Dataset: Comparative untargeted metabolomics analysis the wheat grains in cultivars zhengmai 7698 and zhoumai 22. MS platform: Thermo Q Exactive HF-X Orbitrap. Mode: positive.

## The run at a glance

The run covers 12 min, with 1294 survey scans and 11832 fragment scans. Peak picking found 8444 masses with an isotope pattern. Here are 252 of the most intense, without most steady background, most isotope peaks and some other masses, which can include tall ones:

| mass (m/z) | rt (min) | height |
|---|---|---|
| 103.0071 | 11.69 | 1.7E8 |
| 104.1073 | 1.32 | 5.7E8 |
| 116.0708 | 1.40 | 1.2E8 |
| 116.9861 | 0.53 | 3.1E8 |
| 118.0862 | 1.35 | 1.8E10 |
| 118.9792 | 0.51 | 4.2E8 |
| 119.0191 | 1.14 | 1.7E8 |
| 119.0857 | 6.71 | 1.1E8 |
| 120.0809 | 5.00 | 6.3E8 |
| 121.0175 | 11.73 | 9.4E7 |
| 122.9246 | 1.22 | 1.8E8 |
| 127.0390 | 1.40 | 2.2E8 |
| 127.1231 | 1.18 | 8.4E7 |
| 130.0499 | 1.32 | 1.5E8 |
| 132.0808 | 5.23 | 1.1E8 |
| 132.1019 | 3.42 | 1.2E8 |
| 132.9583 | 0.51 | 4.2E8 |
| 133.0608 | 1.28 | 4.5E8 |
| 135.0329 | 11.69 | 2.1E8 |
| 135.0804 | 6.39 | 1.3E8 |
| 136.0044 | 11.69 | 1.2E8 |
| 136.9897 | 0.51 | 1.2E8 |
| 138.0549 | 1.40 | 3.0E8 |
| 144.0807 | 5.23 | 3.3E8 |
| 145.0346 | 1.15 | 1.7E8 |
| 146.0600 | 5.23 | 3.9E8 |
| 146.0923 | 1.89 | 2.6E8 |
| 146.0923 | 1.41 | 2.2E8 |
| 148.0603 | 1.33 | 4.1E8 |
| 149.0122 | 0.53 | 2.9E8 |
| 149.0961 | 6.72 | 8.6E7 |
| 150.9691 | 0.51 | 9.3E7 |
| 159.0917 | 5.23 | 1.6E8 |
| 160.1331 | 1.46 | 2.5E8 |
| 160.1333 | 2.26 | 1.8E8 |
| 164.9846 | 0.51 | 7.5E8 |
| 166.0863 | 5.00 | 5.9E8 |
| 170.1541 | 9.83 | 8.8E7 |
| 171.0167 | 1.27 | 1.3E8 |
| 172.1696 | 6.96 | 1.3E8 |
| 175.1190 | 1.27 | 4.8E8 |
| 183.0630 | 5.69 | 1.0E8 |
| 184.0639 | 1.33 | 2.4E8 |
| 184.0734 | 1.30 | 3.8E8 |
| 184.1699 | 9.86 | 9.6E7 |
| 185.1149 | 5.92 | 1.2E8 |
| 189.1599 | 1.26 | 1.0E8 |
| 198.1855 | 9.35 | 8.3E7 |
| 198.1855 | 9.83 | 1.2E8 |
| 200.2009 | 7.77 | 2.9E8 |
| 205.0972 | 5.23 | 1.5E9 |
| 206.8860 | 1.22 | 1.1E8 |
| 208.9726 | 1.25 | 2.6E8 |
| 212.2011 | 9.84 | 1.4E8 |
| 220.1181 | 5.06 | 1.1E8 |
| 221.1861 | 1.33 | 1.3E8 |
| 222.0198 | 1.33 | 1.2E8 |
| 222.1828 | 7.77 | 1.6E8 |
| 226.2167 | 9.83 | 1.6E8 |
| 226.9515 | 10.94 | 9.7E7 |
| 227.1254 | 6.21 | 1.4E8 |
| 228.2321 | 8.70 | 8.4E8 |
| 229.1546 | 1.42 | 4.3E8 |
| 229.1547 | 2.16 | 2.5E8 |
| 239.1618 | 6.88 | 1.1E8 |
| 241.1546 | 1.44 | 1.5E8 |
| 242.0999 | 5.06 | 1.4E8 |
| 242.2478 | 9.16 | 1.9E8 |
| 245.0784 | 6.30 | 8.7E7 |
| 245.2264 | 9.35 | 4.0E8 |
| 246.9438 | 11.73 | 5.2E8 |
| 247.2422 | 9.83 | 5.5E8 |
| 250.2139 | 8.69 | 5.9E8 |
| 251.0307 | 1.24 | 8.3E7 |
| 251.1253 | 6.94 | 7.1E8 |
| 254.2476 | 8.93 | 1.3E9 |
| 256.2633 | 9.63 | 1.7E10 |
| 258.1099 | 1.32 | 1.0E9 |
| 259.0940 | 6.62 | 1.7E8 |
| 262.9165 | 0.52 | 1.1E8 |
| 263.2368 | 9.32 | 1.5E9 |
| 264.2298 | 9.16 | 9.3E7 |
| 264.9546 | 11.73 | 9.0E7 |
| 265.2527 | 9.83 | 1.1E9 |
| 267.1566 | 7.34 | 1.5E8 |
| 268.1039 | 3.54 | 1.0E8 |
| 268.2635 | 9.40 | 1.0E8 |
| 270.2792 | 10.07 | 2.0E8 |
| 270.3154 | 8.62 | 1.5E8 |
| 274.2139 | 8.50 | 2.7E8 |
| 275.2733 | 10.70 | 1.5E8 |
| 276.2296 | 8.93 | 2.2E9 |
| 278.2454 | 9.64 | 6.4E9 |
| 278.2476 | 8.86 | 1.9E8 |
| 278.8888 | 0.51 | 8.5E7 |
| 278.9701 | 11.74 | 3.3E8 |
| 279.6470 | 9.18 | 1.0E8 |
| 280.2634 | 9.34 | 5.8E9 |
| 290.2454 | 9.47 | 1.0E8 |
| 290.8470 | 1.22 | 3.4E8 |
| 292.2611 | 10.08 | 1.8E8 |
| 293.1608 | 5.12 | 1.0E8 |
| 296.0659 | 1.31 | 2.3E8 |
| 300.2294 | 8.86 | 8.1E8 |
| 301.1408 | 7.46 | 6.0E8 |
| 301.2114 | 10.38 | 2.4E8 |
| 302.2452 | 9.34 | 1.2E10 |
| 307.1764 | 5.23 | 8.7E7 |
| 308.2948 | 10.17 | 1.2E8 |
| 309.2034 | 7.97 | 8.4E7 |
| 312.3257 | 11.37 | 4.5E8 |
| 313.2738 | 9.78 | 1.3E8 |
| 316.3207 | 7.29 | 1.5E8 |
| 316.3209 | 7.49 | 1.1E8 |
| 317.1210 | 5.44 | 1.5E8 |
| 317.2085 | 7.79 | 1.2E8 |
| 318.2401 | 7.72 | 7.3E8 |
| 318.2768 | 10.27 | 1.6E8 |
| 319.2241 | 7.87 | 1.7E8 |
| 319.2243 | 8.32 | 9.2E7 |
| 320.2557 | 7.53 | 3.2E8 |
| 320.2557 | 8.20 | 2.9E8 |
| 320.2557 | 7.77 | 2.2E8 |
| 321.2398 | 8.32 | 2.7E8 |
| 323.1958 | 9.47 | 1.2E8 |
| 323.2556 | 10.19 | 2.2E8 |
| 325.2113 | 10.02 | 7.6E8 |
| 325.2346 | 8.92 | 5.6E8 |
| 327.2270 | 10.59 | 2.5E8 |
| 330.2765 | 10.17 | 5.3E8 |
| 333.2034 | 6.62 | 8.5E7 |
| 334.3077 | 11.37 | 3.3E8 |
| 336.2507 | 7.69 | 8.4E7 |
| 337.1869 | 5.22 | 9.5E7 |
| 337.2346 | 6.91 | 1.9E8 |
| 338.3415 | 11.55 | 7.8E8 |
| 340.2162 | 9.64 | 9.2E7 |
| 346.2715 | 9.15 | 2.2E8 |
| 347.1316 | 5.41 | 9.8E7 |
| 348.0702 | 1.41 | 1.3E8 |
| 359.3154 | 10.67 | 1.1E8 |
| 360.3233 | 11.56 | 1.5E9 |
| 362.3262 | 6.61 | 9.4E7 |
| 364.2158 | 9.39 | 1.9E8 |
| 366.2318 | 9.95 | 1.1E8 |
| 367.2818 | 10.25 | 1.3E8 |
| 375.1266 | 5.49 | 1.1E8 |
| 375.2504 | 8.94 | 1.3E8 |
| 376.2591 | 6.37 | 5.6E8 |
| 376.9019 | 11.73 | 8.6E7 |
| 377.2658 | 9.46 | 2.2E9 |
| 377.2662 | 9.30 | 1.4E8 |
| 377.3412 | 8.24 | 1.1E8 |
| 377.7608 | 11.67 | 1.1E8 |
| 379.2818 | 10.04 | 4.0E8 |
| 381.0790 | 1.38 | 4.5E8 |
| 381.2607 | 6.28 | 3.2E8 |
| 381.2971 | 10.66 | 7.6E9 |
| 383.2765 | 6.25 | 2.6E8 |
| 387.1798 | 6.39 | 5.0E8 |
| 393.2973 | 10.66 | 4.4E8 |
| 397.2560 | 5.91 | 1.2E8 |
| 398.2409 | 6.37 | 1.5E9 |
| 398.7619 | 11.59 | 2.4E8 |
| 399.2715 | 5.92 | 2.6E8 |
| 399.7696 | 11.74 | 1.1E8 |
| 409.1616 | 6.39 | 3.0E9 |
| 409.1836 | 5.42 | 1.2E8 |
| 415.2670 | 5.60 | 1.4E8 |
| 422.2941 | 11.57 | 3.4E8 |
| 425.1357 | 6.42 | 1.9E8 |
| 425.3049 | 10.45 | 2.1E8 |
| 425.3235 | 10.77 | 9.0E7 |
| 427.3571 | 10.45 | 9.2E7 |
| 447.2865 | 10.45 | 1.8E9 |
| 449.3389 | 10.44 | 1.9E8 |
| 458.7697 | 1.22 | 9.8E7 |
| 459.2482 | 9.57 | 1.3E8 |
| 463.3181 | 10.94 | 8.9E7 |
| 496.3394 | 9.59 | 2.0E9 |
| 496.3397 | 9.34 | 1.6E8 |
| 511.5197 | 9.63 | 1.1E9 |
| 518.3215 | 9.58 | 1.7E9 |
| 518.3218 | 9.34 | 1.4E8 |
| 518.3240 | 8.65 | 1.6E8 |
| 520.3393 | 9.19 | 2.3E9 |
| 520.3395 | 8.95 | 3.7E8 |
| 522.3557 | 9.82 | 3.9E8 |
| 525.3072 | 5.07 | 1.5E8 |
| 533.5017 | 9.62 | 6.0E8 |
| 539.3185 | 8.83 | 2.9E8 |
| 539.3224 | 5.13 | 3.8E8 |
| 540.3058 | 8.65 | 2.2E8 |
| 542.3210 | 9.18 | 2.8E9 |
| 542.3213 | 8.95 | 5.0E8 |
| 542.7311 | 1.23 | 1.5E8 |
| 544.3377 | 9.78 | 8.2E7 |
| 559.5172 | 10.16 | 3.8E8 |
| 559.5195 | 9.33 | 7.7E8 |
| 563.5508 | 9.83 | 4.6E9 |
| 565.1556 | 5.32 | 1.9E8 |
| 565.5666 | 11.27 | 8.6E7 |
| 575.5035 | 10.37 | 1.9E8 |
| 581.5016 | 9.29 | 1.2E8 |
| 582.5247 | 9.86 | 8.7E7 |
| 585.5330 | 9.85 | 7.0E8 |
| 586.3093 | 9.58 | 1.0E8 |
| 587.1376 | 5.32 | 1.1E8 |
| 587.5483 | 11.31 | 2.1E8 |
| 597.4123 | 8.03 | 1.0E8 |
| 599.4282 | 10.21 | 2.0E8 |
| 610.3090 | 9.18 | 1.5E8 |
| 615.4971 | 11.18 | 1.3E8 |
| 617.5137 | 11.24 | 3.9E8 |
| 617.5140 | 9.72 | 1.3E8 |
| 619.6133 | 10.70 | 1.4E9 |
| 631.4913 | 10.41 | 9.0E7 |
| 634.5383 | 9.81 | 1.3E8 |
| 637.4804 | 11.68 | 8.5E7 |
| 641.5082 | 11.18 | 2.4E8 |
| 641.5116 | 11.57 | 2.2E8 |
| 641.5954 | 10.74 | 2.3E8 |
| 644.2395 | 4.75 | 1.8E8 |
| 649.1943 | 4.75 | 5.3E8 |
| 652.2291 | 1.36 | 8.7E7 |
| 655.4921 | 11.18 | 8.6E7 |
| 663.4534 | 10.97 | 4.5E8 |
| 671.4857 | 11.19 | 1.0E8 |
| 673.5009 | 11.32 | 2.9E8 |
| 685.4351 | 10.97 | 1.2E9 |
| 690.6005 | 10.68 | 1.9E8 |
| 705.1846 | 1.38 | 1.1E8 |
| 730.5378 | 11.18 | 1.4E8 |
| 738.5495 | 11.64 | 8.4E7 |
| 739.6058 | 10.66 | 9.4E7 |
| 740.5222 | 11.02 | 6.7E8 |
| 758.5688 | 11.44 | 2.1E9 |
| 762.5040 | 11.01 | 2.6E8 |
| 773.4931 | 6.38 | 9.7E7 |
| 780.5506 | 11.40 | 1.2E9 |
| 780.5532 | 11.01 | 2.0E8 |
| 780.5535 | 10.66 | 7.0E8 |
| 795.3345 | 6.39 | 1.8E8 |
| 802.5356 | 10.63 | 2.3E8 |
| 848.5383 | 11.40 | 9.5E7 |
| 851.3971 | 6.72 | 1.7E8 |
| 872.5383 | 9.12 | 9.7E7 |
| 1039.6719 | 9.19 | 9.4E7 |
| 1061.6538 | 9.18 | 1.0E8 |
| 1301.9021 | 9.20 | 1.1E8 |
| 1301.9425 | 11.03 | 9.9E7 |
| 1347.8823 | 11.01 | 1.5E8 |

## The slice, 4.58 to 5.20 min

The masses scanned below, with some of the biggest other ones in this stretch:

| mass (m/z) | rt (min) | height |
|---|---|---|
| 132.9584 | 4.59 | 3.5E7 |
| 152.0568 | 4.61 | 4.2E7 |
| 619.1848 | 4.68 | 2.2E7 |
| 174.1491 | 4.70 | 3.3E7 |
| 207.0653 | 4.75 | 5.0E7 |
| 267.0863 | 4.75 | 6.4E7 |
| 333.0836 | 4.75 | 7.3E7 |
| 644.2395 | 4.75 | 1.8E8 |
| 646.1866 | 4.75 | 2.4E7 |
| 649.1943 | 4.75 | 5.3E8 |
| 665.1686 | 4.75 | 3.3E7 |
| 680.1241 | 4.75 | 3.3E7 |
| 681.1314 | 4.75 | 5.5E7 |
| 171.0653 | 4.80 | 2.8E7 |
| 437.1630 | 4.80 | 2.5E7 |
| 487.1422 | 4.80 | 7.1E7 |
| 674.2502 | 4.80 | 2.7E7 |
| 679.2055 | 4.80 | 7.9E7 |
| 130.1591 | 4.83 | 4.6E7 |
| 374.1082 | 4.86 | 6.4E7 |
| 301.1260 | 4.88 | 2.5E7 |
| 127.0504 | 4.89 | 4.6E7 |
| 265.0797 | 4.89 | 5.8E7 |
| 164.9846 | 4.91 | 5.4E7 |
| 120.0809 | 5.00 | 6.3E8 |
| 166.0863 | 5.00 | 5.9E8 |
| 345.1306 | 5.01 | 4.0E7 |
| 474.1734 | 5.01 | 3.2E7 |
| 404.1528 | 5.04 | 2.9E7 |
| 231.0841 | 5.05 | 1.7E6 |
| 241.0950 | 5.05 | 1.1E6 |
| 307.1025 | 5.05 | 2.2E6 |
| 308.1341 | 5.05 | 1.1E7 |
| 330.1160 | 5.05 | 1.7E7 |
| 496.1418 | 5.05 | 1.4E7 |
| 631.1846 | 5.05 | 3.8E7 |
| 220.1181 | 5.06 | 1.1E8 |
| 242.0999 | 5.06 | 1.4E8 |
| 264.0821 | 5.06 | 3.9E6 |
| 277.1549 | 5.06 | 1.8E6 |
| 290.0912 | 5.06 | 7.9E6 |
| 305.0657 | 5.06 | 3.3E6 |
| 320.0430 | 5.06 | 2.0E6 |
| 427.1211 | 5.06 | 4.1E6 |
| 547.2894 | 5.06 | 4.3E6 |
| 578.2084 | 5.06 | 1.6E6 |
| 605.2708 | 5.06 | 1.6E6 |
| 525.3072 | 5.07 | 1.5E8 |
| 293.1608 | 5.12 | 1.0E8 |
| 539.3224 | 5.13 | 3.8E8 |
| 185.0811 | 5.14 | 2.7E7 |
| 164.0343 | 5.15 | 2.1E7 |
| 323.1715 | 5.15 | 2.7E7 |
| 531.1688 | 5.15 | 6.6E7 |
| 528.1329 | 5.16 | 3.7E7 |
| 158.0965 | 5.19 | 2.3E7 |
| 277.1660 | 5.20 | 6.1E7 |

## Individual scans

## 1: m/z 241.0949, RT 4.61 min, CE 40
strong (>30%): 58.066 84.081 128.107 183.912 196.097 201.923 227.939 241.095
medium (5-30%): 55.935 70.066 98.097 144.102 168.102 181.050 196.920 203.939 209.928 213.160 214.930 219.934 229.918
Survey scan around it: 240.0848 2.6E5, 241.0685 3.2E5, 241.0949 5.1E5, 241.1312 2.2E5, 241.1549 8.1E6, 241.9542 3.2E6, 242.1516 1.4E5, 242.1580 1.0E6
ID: The ion is C9H18KN2O3+. Another ion of the same compound would help confirm this.
Fragment ions:
- 58.066 C3H8N+
- 70.066 C4H8N+
- 84.081 C5H10N+
- 98.097 C6H12N+
- 128.107 C7H14NO+
- 144.102 C7H14NO2+ loss of C2H4KNO
- 168.102 C9H14NO2+
- 241.095 C9H18KN2O3+ precursor

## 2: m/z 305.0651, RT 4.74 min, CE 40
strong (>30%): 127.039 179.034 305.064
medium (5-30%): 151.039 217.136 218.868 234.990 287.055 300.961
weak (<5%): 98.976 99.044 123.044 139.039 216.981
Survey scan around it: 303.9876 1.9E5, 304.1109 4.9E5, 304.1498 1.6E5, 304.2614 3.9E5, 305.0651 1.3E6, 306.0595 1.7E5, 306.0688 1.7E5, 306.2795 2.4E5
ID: Neutral losses: H2O to 287.055. Tentative formulas, best first: C15H13O7+, score 0.93. Assuming C15H13O7+: fragment formulas: 287.055 C15H11O6+, 179.034 C9H7O4+, 151.039 C8H7O3+, 139.039 C7H7O3+, 127.039 C6H7O3+, 123.044 C7H7O2+, 99.044 C5H7O2+. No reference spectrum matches.

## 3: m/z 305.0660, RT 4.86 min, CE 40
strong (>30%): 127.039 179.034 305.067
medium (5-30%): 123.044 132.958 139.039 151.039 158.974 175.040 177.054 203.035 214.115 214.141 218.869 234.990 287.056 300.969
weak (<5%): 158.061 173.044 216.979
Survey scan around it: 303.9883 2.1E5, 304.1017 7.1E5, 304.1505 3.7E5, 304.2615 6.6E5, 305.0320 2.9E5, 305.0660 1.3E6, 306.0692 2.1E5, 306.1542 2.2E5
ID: C15H13O7+; most likely C15H12O7 as [M+H]+. No structure assigned.
Structure candidates for C15H12O7 [M+H]+, most likely first:
- O=C1c2c(O)cc(O)cc2OC(c2c(O)cccc2O)C1O, p=0.07
- OC1=Cc2c(O)cc(O)cc2OC1(O)c1ccc(O)c(O)c1, p=0.06
- Oc1cc(O)c2c(c1)OC1c3c(O)cc(O)cc3OC2C1O (in silico), p=0.04
- O=C1c2c(O)cc(O)cc2OCC1c1c(O)cc(O)cc1O (in silico), p=0.03
- none of these, p=0.80
Fragment ions:
- 123.044 C7H7O2+
- 127.039 C6H7O3+
- 139.039 C7H7O3+
- 151.039 C8H7O3+
- 173.044 C7H9O5+
- 175.040 C10H7O3+
- 177.054 C10H9O3+
- 179.034 C9H7O4+
- 203.035 C11H7O4+
- 287.056 C15H11O6+ loss of H2O
- 305.067 C15H13O7+ precursor

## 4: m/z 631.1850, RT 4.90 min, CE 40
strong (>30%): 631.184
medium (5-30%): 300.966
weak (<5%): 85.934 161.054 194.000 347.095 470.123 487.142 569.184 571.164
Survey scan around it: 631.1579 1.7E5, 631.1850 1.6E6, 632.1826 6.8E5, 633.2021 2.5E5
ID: Ion formula probably C25H36NaO17+.
Fragment ions:
- 347.095 C12H20NaO10+
- 487.142 C19H28NaO13+
- 569.184 C24H34NaO14+ loss of CH2O3
- 571.164 C23H32NaO15+ loss of C2H4O2
- 631.184 C25H36NaO17+ precursor

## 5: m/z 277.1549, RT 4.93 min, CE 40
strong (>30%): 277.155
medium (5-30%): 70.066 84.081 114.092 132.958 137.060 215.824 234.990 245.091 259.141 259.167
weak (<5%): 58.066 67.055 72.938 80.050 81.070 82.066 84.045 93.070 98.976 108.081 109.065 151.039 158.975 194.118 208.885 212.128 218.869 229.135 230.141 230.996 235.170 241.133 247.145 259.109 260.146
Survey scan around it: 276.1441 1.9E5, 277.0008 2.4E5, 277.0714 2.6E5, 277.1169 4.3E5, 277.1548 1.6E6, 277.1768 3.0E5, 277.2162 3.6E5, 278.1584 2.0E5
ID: Ion formula probably C15H21N2O3+. A better scan would help confirm this. The spectrum may be mixed.

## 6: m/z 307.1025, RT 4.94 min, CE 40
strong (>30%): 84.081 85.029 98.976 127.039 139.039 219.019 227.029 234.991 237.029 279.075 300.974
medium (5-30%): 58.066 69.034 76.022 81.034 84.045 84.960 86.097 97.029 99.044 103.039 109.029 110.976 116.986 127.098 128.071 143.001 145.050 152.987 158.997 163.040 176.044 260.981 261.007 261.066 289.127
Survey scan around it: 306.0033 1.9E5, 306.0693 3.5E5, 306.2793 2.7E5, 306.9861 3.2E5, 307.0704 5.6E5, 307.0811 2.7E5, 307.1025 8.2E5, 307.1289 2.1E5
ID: Neutral losses: C6H12O6 to 127.039. Fragments with one fitting formula: 139.039 C7H7O3+, 127.098 C5H11N4+, 109.029 C6H5O2+, 103.039 C4H7O3+, 99.044 C5H7O2+, 97.029 C5H5O2+, 86.097 C5H12N+, 85.029 C4H5O2+, 84.081 C5H10N+, 84.045 C4H6NO+, 81.034 C5H5O+, 69.034 C4H5O+, 58.066 C3H8N+. Formula: undetermined. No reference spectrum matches. The spectrum may be mixed.

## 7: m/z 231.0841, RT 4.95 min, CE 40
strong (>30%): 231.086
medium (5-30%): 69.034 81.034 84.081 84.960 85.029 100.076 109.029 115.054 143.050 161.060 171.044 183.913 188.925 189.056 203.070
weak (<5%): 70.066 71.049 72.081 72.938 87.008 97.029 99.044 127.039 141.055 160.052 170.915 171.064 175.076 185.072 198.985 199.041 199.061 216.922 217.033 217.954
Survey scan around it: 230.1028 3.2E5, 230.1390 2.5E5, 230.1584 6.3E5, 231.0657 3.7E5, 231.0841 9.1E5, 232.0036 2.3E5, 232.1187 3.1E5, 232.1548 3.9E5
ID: Neutral losses: C2H4O2 to 171.064. Fragments with one fitting formula: 115.054 C9H7+, 100.076 C5H10NO+, 84.081 C5H10N+, 81.034 C5H5O+, 72.081 C4H10N+, 71.049 C4H7O+, 70.066 C4H8N+, 69.034 C4H5O+. Formula: undetermined. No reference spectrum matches. The spectrum may be mixed.

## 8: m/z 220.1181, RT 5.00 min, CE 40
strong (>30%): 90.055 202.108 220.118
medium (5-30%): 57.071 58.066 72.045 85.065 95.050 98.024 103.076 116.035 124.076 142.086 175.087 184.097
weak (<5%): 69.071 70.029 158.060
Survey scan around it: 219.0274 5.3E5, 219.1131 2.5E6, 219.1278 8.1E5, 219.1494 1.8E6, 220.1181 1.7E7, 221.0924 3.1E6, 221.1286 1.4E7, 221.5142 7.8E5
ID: Level 2: pantothenic acid | C9H17NO5 | [M+H]+ | CC(C)(CO)C(O)C(=O)NCCC(=O)O. Class: Organic oxygen compounds > Organooxygen compounds.
Fragment ions:
- 57.071 C4H9+
- 69.071 C5H9+
- 70.029 C3H4NO+
- 72.045 C3H6NO+
- 85.065 C5H9O+
- 90.055 C3H8NO2+
- 95.050 C6H7O+
- 98.024 C4H4NO2+
- 103.076 C5H11O2+
- 116.035 C4H6NO3+
- 124.076 C7H10NO+
- 142.086 C7H12NO2+ loss of C2H6O3
- 184.097 C9H14NO3+ loss of 2 H2O
- 202.108 C9H16NO4+ loss of H2O
- 220.118 C9H18NO5+ precursor

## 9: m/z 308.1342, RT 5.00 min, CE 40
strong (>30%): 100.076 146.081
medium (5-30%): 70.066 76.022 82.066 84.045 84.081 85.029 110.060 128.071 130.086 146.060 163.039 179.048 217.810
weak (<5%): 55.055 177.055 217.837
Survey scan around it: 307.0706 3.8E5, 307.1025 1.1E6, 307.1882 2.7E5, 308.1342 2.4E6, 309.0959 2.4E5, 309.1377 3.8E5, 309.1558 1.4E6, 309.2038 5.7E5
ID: C12H22NO8+; most likely C12H21NO8 as [M+H]+. No structure assigned.
Fragment ions:
- 55.055 C4H7+
- 70.066 C4H8N+
- 82.066 C5H8N+
- 84.045 C4H6NO+
- 84.081 C5H10N+
- 85.029 C4H5O2+
- 100.076 C5H10NO+
- 110.060 C6H8NO+
- 128.071 C6H10NO2+
- 130.086 C6H12NO2+
- 146.060 C9H8NO+
- 146.081 C6H12NO3+
- 163.039 C9H7O3+
- 177.055 C10H9O3+

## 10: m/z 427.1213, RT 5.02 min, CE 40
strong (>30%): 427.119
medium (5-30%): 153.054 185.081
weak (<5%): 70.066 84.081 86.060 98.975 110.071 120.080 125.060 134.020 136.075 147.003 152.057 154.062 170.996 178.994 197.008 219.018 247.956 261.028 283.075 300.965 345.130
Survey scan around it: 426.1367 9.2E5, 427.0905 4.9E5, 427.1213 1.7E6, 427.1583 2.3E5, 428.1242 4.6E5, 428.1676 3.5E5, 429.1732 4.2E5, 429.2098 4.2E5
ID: Fragments with one fitting formula: 154.062 C6H8N3O2+, 110.071 C5H8N3+, 86.060 C4H8NO+, 84.081 C5H10N+, 70.066 C4H8N+. Formula: undetermined. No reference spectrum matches.

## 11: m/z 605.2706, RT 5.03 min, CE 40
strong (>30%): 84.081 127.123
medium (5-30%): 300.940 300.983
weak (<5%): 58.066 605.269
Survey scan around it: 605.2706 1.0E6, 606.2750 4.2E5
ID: Fragments with one fitting formula: 127.123 C7H15N2+, 84.081 C5H10N+. Tentative formulas, best first: C30H41N2O11+, score 0.19. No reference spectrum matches.

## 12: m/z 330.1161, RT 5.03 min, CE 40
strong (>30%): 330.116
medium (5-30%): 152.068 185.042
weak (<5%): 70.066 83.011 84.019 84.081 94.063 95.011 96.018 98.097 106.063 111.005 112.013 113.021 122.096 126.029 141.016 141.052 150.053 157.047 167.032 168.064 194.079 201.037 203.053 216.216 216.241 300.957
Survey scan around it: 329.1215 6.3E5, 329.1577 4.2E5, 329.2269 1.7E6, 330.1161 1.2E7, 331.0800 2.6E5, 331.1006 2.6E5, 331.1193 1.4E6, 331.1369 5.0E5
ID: Appears at about the same time as scan 9, and together they fit one molecule, C12H21NO8, as [M+H]+ there and [M+Na]+ here. That would make the ion C12H21NNaO8+.
Fragment ions:
- 70.066 C4H8N+
- 83.011 C2H4NaO2+
- 84.081 C5H10N+
- 94.063 C4H9NNa+
- 95.011 C3H4NaO2+
- 98.097 C6H12N+
- 106.063 C5H9NNa+
- 111.005 C3H4NaO3+
- 113.021 C3H6NaO3+
- 122.096 C8H12N+
- 141.016 C4H6NaO4+
- 141.052 C5H10NaO3+
- 150.053 C6H9NNaO2+
- 152.068 C6H11NNaO2+
- 157.047 C5H10NaO4+
- 167.032 C6H8NaO4+
- 168.064 C6H11NNaO3+
- 185.042 C6H10NaO5+
- 194.079 C8H13NNaO3+
- 201.037 C6H10NaO6+
- 203.053 C6H12NaO6+
- 330.116 C12H21NNaO8+ precursor

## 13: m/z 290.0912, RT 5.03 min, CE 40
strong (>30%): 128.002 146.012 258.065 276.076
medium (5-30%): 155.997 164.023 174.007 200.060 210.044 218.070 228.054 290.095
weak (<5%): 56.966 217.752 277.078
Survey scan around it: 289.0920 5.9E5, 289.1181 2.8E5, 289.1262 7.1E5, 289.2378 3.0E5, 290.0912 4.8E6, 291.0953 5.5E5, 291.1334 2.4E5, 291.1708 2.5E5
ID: Reads as metal adduct ion.

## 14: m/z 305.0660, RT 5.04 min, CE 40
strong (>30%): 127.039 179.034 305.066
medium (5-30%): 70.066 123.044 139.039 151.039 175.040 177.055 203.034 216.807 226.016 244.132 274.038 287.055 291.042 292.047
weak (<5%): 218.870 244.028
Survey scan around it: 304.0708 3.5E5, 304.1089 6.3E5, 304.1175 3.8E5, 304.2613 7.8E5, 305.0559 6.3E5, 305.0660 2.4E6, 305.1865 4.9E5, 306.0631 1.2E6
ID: C15H13O7+; most likely C15H12O7 as [M+H]+. No structure assigned.
Fragment ions:
- 123.044 C7H7O2+
- 127.039 C6H7O3+
- 139.039 C7H7O3+
- 151.039 C8H7O3+
- 175.040 C10H7O3+
- 177.055 C10H9O3+
- 179.034 C9H7O4+
- 203.034 C11H7O4+
- 287.055 C15H11O6+ loss of H2O
- 305.066 C15H13O7+ precursor

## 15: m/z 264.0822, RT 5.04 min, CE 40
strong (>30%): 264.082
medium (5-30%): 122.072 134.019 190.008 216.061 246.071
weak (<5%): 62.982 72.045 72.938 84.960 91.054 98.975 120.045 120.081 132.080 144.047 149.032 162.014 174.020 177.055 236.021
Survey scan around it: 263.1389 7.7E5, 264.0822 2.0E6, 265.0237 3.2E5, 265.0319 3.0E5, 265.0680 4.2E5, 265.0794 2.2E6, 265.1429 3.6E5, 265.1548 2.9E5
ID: Comes out with scan 8, and together they fit one molecule, C9H17NO5, as [M+H]+ there and [M+2Na-H]+ here. Going by this scan only: Neutral losses: H2O to 246.071. Fragments with one fitting formula: 122.072 C6H8N3+, 72.045 C3H6NO+. Formula: undetermined. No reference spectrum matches.

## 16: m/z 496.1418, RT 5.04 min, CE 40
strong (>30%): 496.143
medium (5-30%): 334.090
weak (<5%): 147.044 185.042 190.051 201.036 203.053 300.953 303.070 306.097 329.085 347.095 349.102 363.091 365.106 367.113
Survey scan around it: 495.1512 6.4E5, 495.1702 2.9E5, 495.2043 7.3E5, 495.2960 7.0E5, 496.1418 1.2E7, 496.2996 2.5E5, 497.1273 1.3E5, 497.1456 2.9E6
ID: C20H27NNaO12+; most likely C20H27NO12 as [M+Na]+. No structure assigned. Likely class: Organooxygen compounds.
Fragment ions:
- 147.044 C9H7O2+
- 185.042 C6H10NaO5+
- 190.051 C10H8NO3+
- 203.053 C6H12NaO6+
- 303.070 C10H16NaO9+
- 329.085 C12H18NaO9+
- 334.090 C14H17NNaO7+
- 347.095 C12H20NaO10+
- 349.102 C13H19NO10+•
- 363.091 C12H20NaO11+
- 365.106 C12H22NaO11+
- 367.113 C13H21NO11+•
- 496.143 C20H27NNaO12+ precursor

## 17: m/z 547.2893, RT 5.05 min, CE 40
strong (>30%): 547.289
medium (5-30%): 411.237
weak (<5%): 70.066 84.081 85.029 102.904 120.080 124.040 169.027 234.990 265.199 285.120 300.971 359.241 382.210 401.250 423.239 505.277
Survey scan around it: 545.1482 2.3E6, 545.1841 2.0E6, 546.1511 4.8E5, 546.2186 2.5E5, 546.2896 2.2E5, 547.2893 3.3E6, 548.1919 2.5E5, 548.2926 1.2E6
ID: [M+Na]+ of C29H40N4O5; a weak lead is COc1cc(C=CC(=O)N(CCCNCCCCNCCCN)C(=O)C=Cc2ccc(O)cc2)ccc1O or something close to it. Another ion of the same compound would help confirm this.
Fragment ions:
- 70.066 C4H8N+
- 84.081 C5H10N+
- 85.029 C4H5O2+
- 120.080 C8H10N+
- 124.040 C6H6NO2+
- 169.027 C9H6NaO2+
- 285.120 C11H17N4O5+
- 382.210 C20H29N3NaO3+
- 411.237 C21H32N4NaO3+
- 547.289 C29H40N4NaO5+ precursor

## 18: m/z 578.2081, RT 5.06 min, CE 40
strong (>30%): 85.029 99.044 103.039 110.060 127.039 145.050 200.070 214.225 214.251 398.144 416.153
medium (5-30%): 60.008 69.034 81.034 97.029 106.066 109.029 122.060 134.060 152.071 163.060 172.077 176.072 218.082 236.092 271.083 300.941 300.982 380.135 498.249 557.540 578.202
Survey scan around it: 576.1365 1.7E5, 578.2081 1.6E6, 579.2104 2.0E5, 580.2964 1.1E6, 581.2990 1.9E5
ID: C24H36NO15+; most likely C24H35NO15 as [M+H]+. No structure assigned.
Fragment ions:
- 60.008 CH2NO2+
- 69.034 C4H5O+
- 81.034 C5H5O+
- 85.029 C4H5O2+
- 97.029 C5H5O2+
- 99.044 C5H7O2+
- 103.039 C4H7O3+
- 106.066 C7H8N+
- 109.029 C6H5O2+
- 110.060 C6H8NO+
- 122.060 C7H8NO+
- 127.039 C6H7O3+
- 134.060 C8H8NO+
- 145.050 C6H9O4+
- 152.071 C8H10NO2+
- 163.060 C6H11O5+
- 172.077 C11H10NO+
- 176.072 C10H10NO2+
- 218.082 C12H12NO3+
- 236.092 C12H14NO4+
- 271.083 C12H15O7+
- 380.135 C18H22NO8+

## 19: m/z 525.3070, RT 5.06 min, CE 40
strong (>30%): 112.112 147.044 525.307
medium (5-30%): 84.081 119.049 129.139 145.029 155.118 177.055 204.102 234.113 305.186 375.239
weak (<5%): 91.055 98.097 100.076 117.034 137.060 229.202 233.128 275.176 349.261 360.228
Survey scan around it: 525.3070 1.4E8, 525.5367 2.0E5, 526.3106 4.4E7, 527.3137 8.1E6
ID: Appears at about the same time as scan 17, and together they fit one molecule, C29H40N4O5, as [M+Na]+ there and [M+H]+ here. [M+H]+ of C29H40N4O5; a weak lead is COc1cc(C=CC(=O)N(CCCNCCCCNCCCN)C(=O)C=Cc2ccc(O)cc2)ccc1O or something close to it.
Structure candidates for C29H40N4O5 [M+H]+, most likely first:
- COc1cc(C=CC(=O)N(CCCNCCCCNCCCN)C(=O)C=Cc2ccc(O)cc2)ccc1O, p=0.35
- none of these, p=0.65
Fragment ions:
- 84.081 C5H10N+
- 91.055 C7H7+
- 98.097 C6H12N+
- 100.076 C5H10NO+
- 112.112 C7H14N+
- 117.034 C8H5O+
- 119.049 C8H7O+
- 129.139 C7H17N2+
- 137.060 C8H9O2+
- 145.029 C9H5O2+
- 147.044 C9H7O2+
- 155.118 C8H15N2O+
- 177.055 C10H9O3+
- 204.102 C12H14NO2+
- 233.128 C13H17N2O2+
- 234.113 C13H16NO3+
- 275.176 C16H23N2O2+
- 305.186 C17H25N2O3+
- 349.261 C19H33N4O2+
- 360.228 C20H30N3O3+
- 375.239 C20H31N4O3+
- 525.307 C29H41N4O5+ precursor

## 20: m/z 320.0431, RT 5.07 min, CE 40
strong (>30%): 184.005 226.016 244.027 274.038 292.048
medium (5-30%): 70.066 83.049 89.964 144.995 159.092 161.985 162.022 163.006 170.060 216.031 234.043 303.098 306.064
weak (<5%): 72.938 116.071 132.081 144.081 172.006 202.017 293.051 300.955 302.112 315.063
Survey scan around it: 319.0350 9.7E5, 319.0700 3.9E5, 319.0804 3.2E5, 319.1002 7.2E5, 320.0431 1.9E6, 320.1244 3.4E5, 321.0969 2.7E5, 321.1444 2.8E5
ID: Neutral losses: CO to 292.048, CH2O2 to 274.038, C3H2O3 to 234.043. Fragments with one fitting formula: 83.049 C5H7O+, 70.066 C4H8N+. Tentative formulas, best first: C13H11N3O5P+, score 0.23. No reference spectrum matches.

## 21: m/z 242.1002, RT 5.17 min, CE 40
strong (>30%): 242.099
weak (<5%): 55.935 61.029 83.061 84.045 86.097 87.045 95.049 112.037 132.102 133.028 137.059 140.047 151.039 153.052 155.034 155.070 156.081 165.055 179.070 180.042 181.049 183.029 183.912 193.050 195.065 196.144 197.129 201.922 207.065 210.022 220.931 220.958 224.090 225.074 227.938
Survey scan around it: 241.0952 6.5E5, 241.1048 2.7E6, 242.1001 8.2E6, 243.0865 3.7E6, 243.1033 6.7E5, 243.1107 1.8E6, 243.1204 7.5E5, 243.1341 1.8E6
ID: Elutes with scan 8, and together they fit one molecule, C9H17NO5, as [M+H]+ there and [M+Na]+ here. The ion is then C9H17NNaO5+.
Structure candidates for C9H17NO5 [M+Na]+, most likely first:
- pantothenic acid, CC(C)(CO)C(O)C(=O)NCCC(=O)O, p=0.35
- none of these, p=0.65
Fragment ions:
- 61.029 C2H5O2+
- 84.045 C4H6NO+
- 86.097 C5H12N+
- 87.045 C4H7O2+
- 95.049 C6H7O+
- 112.037 C3H7NNaO2+
- 132.102 C6H14NO2+
- 133.028 C8H5O2+
- 137.059 C8H9O2+
- 151.039 C8H7O3+
- 153.052 C6H10NaO3+ loss of C3H7NO2
- 155.034 C7H7O4+
- 155.070 C8H11O3+
- 165.055 C9H9O3+
- 224.090 C9H15NNaO4+ loss of H2O
- 225.074 C9H14NaO5+ loss of NH3
- 242.099 C9H17NNaO5+ precursor

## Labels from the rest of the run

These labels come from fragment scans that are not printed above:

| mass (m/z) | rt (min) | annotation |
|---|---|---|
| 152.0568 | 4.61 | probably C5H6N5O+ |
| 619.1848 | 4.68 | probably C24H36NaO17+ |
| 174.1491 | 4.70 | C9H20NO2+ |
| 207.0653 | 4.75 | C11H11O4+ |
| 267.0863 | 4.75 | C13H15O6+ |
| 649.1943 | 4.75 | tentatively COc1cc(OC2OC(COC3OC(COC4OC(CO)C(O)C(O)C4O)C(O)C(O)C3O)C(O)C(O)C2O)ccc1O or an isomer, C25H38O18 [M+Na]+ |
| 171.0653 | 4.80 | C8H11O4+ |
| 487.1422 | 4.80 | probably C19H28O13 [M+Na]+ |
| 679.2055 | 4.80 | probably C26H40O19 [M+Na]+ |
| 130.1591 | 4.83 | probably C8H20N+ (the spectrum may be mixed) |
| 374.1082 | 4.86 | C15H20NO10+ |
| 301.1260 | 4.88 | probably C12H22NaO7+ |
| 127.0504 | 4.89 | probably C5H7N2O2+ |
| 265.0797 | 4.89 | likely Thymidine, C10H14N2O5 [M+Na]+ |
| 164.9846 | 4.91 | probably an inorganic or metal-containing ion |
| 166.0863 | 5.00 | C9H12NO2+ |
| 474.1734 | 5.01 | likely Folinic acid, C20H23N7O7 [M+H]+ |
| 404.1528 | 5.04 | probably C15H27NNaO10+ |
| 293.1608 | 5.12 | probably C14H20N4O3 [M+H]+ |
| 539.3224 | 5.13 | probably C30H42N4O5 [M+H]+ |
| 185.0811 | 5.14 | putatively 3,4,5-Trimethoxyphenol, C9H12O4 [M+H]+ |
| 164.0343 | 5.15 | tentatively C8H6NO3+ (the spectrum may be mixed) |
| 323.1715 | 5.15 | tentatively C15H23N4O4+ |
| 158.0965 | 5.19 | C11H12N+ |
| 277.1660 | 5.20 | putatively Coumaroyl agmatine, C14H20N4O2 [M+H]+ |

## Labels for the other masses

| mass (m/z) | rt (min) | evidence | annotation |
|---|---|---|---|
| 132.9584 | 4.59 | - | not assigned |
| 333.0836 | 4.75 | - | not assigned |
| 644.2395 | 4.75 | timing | probably [M+NH4]+ of the molecule that gives 649.1943 (C25H38O18) |
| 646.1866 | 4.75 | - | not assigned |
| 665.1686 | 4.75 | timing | probably [M+K]+ of the molecule that gives 649.1943 (C25H38O18) |
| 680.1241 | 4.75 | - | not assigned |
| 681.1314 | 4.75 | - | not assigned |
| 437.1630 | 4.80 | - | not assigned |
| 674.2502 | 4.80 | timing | probably [M+NH4]+ of the molecule that gives 679.2055 (C26H40O19) |
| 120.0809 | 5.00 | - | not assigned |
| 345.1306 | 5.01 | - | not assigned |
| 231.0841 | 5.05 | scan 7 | not assigned |
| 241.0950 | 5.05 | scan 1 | probably C9H18KN2O3+ |
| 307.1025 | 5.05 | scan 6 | not assigned |
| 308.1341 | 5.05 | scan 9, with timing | probably [M+H]+ of the molecule that gives 330.1160 (C12H21NO8) |
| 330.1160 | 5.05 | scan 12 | probably C12H21NO8 [M+Na]+ |
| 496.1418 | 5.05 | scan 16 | probably C20H27NO12 [M+Na]+ |
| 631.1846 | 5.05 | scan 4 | tentatively C25H36NaO17+ |
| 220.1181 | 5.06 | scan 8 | putatively pantothenic acid, C9H17NO5 [M+H]+ |
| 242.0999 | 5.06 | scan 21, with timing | probably [M+Na]+ of the molecule that gives 220.1181 (putatively pantothenic acid) |
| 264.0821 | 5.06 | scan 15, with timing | probably [M+2Na-H]+ of the molecule that gives 220.1181 (putatively pantothenic acid) |
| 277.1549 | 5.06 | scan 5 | tentatively C15H21N2O3+ (the spectrum may be mixed) |
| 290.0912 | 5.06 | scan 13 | probably a metal adduct ion |
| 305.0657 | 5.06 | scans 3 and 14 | probably C15H12O7 [M+H]+ |
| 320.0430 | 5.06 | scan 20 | not assigned |
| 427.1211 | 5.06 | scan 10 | not assigned |
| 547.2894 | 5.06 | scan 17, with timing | probably [M+Na]+ of the molecule that gives 525.3072 (C29H40N4O5) |
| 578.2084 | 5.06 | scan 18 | probably C24H35NO15 [M+H]+ |
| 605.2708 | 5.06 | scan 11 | not assigned |
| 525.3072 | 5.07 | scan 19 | tentatively COc1cc(C=CC(=O)N(CCCNCCCCNCCCN)C(=O)C=Cc2ccc(O)cc2)ccc1O or an isomer, C29H40N4O5 [M+H]+ |
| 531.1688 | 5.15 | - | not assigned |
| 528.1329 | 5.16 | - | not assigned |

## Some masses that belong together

- At 4.75 min, 3 masses probably come from one molecule, tentatively COc1cc(OC2OC(COC3OC(COC4OC(CO)C(O)C(O)C4O)C(O)C(O)C3O)C(O)C(O)C2O)ccc1O or an isomer (C25H38O18): 649.1943 [M+Na]+, 644.2395 [M+NH4]+ and 665.1686 [M+K]+.
- At 4.80 min, 2 masses probably come from one molecule, C26H40O19: 679.2055 [M+Na]+ and 674.2502 [M+NH4]+.
- At 5.05 min, 2 masses probably come from one molecule, C12H21NO8: 330.1160 [M+Na]+ and 308.1341 [M+H]+.
- At 5.06 min, 3 masses probably come from one molecule, putatively pantothenic acid (C9H17NO5): 220.1181 [M+H]+, 242.0999 [M+Na]+ and 264.0821 [M+2Na-H]+.
- At 5.07 min, 2 masses probably come from one molecule, tentatively COc1cc(C=CC(=O)N(CCCNCCCCNCCCN)C(=O)C=Cc2ccc(O)cc2)ccc1O or an isomer (C29H40N4O5): 525.3072 [M+H]+ and 547.2894 [M+Na]+.